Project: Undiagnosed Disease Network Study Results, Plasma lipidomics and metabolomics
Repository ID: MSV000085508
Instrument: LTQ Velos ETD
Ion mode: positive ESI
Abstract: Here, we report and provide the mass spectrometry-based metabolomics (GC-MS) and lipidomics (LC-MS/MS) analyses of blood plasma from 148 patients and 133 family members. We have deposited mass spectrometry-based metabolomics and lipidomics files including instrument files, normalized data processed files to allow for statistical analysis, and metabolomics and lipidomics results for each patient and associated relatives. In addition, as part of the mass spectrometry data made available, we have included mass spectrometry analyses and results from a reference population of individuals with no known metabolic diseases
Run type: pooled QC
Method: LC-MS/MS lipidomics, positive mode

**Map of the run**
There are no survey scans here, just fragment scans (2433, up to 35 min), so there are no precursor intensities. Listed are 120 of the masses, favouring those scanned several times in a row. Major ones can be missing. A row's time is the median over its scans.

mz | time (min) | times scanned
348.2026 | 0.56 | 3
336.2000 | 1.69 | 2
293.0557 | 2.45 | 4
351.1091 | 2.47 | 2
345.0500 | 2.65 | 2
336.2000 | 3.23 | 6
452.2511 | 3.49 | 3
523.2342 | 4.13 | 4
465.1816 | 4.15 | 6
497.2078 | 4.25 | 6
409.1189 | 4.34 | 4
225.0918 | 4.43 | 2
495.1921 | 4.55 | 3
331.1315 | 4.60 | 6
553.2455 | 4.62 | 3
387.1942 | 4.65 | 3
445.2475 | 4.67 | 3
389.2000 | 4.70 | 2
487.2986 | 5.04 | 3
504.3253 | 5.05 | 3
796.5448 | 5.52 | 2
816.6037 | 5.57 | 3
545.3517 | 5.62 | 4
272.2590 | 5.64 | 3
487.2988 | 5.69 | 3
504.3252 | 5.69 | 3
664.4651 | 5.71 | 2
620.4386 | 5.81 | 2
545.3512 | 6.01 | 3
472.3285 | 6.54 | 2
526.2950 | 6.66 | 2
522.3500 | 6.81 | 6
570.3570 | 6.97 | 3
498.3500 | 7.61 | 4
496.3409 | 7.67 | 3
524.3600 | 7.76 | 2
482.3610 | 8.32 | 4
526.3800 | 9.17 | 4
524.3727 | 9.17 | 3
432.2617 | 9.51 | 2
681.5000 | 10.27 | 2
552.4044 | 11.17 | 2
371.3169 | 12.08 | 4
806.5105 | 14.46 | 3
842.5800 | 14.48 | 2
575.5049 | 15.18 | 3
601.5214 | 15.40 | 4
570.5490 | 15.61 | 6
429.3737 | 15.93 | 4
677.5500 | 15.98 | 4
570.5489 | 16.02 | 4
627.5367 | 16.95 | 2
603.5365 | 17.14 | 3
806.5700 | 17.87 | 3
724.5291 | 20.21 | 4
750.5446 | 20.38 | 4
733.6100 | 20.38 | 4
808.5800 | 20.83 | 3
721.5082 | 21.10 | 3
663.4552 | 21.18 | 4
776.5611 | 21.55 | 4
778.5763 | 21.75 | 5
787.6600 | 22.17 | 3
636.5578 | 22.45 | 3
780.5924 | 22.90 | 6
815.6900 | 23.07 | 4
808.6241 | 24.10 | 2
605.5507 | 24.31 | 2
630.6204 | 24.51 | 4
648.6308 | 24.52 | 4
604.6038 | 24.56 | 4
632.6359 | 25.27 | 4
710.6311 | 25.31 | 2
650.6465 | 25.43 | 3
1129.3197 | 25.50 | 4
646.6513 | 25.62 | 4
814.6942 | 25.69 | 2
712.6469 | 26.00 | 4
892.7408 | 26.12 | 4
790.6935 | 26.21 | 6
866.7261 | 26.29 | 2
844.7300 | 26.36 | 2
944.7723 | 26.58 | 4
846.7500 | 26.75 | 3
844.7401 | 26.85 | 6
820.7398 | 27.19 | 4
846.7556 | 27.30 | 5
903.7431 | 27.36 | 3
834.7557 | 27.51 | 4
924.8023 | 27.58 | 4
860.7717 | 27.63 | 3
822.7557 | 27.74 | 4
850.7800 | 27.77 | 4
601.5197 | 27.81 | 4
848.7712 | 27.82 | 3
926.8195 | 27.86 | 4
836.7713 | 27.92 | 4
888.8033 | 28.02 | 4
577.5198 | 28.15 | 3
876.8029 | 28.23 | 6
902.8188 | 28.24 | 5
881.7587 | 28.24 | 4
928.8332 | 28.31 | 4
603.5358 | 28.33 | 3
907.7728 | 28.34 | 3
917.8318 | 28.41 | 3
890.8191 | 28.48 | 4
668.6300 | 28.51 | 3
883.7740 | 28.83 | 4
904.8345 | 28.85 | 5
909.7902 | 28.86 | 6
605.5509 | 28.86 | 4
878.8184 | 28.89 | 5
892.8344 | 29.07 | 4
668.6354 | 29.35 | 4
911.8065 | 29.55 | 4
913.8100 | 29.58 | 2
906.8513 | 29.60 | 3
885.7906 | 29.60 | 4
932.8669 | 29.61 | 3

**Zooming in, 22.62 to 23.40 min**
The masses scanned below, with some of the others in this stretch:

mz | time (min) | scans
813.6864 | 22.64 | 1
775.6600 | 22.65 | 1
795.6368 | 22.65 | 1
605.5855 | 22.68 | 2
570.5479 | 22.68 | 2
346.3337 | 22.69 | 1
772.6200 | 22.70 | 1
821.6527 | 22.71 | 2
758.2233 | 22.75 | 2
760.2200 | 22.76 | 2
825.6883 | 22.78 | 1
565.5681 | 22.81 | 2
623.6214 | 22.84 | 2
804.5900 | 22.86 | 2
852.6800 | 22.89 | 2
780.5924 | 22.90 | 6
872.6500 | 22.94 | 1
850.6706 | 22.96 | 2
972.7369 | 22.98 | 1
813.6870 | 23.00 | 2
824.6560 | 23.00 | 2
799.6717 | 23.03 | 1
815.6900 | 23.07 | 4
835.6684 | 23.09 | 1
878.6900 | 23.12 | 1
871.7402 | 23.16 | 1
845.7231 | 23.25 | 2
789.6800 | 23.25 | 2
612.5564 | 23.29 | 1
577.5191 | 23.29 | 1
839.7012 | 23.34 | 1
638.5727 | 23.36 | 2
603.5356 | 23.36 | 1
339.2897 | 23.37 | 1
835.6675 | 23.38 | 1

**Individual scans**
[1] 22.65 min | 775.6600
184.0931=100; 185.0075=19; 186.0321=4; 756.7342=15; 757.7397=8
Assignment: Tentative composition C44H90N2O6P+. The selected precursor is its M+2 isotope peak.

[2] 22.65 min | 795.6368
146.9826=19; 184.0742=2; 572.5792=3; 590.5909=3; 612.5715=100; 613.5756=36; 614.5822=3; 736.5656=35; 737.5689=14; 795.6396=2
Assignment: Ion C44H89N2NaO6P+, likely [M+Na]+ of C44H89N2O6P; structure open. (p = 0.78).
Fragment ions:
- 146.9826 = C2H5NaO4P+
- 736.5656 = C41H80NNaO6P+ (C3H9N lost)
- 795.6396 = precursor

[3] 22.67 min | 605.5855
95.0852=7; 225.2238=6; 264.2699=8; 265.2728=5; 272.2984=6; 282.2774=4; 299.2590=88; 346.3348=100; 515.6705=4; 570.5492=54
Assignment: Reads as inorganic or metal-containing ion. A better scan would help confirm this. (p = 0.78)

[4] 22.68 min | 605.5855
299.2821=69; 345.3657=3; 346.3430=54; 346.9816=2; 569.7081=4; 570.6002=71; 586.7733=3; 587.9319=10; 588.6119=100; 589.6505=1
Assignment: Reads as inorganic or metal-containing ion. (p = 0.80)

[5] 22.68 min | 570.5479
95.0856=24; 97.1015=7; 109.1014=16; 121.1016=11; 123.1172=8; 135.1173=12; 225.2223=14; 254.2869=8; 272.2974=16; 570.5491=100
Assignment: Low-mass fragments fit 135.1173 C10H15+, 123.1172 C9H15+, 121.1016 C9H13+, 109.1014 C8H13+, 97.1015 C7H13+, 95.0856 C7H11+. No confident formula. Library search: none.

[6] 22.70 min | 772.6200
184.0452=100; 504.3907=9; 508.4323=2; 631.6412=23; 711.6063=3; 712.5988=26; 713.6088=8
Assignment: Tentative composition C44H87NO7P+. A better scan would help confirm this.

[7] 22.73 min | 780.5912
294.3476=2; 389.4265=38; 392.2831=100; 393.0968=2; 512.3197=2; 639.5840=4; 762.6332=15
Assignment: Composition C45H83NO7P+; not identified further. (p = 0.92). Class: Glycerophospholipids. A better scan would help confirm this.
Fragment ions:
- 639.5840 = C40H80O3P+

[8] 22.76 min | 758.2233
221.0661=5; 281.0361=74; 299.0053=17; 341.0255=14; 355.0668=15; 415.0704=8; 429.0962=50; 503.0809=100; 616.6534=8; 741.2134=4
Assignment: Reads as siloxane background ion. A better scan would help confirm this. (p = 0.93)

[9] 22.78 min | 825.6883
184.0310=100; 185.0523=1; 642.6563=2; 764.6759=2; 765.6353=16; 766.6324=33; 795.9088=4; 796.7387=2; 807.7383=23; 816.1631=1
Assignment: Tentatively the lipid SM 43:3;O2 (C48H93N2O6P, [M+H]+). A better scan would help confirm this. (p = 0.53)

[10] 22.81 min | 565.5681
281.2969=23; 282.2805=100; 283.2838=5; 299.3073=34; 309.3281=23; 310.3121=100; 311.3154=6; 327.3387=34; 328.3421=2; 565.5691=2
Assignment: Likely N-[2-(hexadecanoylamino)ethyl]octadecanamide, CCCCCCCCCCCCCCCCCC(=O)NCCNC(=O)CCCCCCCCCCCCCCC or a close isomer (C36H72N2O2, [M+H]+). (p = 0.73).
Fragment ions:
- 281.2969 = C18H37N2+
- 282.2805 = C18H36NO+
- 299.3073 = C18H39N2O+
- 309.3281 = C20H41N2+
- 310.3121 = C20H40NO+
- 327.3387 = C20H43N2O+
- 565.5691 = precursor

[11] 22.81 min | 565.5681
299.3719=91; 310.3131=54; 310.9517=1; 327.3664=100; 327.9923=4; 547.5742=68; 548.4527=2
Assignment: Composition C36H73N2O2+; not identified further. A better scan would help confirm this. Some main peaks are unassigned, so the spectrum may be mixed.

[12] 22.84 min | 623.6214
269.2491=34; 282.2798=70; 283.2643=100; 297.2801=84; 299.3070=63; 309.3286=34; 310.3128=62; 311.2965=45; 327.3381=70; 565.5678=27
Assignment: Reads as inorganic or metal-containing ion. A better scan would help confirm this. (p = 0.78)

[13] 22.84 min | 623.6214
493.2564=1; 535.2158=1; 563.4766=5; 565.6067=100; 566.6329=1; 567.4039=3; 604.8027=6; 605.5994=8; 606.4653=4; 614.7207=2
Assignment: Reads as inorganic or metal-containing ion. (p = 0.80)

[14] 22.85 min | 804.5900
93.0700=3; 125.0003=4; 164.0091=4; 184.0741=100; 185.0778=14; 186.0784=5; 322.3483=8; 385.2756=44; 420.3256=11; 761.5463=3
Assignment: Composition C47H83NO7P+; not identified further. (p = 1.00). Class: Glycerophospholipids.
Fragment ions:
- 125.0003 = C2H6O4P+
- 184.0741 = C5H15NO4P+
- 322.3483 = C22H44N+
- 385.2756 = C25H37O3+

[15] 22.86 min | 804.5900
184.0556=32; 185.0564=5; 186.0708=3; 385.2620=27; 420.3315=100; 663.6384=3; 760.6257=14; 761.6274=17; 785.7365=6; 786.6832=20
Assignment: Composition C47H83NO7P+; not identified further. A better scan would help confirm this.

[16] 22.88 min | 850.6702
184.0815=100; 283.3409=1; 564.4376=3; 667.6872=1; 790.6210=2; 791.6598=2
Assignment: Tentative composition C50H93NO7P+. A better scan would help confirm this.

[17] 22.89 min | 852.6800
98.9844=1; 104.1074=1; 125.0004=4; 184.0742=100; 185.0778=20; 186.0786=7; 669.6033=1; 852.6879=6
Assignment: Tentatively the lipid PC O-42:5 (C50H92NO7P, [M+H]+). The selected precursor is its M+2 isotope peak. (p = 0.64)

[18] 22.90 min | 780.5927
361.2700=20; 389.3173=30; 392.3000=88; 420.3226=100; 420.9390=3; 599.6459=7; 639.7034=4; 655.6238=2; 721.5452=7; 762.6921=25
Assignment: Tentative composition C45H83NO7P+.

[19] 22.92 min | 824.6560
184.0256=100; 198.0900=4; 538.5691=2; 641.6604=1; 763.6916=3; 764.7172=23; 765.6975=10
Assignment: Tentative composition C48H91NO7P+. A better scan would help confirm this.

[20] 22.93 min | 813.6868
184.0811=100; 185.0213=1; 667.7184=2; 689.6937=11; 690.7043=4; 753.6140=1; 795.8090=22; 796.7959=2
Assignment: Tentative composition C47H94N2O6P+. A better scan would help confirm this.

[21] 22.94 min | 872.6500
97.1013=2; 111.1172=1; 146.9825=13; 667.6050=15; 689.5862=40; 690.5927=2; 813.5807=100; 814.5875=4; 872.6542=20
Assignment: Ion C50H92NNaO7P+, likely [M+Na]+ of C50H92NO7P; structure open. (p = 0.97).
Fragment ions:
- 146.9825 = C2H5NaO4P+
- 813.5807 = C47H83NaO7P+ (C3H9N lost)
- 872.6542 = precursor

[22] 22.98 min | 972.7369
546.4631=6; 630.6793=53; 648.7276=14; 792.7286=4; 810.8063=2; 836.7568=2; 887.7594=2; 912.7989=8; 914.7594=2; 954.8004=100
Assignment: Composition C54H102NO13+; not identified further. A better scan would help confirm this. Some main peaks are unassigned, so the spectrum may be mixed.

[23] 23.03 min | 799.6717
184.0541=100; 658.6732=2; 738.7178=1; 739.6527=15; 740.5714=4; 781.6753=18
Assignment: Tentative composition C46H92N2O6P+. A better scan would help confirm this. Some main peaks are unassigned, so the spectrum may be mixed.

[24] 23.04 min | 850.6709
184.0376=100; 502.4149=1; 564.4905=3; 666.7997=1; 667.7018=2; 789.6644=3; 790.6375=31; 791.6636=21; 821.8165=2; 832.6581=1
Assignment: Comes out with scan 21, and the two masses fit one molecule, C50H92NO7P, as [M+Na]+ there and [M+H]+ here. That would make the ion C50H93NO7P+.
Fragment ions:
- 184.0376 = C4H11NO5P+

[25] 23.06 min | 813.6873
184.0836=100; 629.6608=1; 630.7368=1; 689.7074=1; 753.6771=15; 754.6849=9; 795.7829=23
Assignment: Tentative composition C47H94N2O6P+. A better scan would help confirm this.

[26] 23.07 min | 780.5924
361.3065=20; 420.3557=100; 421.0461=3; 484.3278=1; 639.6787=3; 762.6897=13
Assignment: Tentative composition C45H83NO7P+. A better scan would help confirm this.

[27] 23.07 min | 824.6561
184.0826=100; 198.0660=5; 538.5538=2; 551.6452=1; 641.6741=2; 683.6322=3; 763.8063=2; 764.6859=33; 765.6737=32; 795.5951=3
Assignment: Composition C48H91NO7P+; not identified further. A better scan would help confirm this.

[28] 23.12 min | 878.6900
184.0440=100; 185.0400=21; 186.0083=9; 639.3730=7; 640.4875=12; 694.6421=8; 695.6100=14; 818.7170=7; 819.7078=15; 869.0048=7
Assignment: Tentative composition C52H95NO7P+. The selected precursor is its M+2 isotope peak. (p = 0.54)

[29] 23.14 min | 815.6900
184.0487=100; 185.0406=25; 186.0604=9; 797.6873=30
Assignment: Tentative composition C47H94N2O6P+. The selected precursor is its M+2 isotope peak.

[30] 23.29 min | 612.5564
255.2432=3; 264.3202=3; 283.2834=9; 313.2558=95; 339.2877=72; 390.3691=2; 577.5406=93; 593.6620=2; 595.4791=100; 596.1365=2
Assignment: Composition C37H74NO5+; not identified further.

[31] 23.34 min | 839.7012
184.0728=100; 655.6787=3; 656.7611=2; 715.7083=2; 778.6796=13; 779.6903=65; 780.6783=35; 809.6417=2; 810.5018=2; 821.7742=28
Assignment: Level 3: SM 44:3;O2 | C49H95N2O6P | [M+H]+.

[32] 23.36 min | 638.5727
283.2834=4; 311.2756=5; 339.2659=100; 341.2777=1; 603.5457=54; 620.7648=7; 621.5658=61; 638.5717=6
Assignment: Tentative composition C39H76NO5+.

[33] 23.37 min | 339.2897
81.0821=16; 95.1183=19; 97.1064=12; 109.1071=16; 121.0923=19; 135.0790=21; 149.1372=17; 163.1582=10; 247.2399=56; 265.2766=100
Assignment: Composition C21H39O3+; not identified further. A better scan would help confirm this.

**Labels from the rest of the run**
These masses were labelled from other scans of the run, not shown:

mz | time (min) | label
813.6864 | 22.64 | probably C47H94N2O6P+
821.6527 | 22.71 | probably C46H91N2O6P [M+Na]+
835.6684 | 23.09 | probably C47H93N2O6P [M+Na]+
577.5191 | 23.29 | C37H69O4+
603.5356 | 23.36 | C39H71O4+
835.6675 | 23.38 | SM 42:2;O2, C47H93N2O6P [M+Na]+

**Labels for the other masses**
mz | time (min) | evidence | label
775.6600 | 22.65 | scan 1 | perhaps an isotope peak of C44H90N2O6P+
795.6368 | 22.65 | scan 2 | probably C44H89N2O6P [M+Na]+
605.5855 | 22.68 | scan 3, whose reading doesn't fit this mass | unknown
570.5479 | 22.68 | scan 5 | unknown
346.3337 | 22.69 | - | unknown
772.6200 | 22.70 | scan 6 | tentatively C44H87NO7P+
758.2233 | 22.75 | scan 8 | probably a siloxane background ion
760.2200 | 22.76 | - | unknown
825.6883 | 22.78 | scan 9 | tentatively SM 43:3;O2, C48H93N2O6P [M+H]+
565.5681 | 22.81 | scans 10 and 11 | likely N-[2-(hexadecanoylamino)ethyl]octadecanamide or an isomer, C36H72N2O2 [M+H]+, usually a lab contaminant
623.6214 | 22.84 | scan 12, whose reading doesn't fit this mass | unknown
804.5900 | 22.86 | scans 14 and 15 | C47H83NO7P+
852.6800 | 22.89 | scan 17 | perhaps an isotope peak of C50H93NO7P+
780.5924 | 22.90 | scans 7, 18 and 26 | probably C45H83NO7P+
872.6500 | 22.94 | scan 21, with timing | probably [M+Na]+ of the molecule that gives 850.6706 (C50H92NO7P)
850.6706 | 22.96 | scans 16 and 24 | probably C50H92NO7P [M+H]+
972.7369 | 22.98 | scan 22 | probably C54H102NO13+ (the spectrum may be mixed)
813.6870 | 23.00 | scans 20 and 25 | tentatively C47H94N2O6P+
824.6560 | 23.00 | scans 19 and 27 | tentatively C48H91NO7P+
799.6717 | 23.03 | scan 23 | tentatively C46H92N2O6P+ (the spectrum may be mixed)
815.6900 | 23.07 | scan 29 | perhaps an isotope peak of C47H94N2O6P+
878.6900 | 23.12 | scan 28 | perhaps an isotope peak of C52H95NO7P+
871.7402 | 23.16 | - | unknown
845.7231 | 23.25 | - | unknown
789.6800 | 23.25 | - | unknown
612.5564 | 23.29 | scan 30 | probably C37H74NO5+
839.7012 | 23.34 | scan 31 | SM 44:3;O2, C49H95N2O6P [M+H]+
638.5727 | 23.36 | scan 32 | tentatively C39H76NO5+
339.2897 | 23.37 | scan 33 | probably C21H39O3+

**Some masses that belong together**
- At 22.96 min, 2 masses probably come from one molecule, C50H92NO7P: 850.6706 [M+H]+ and 872.6500 [M+Na]+.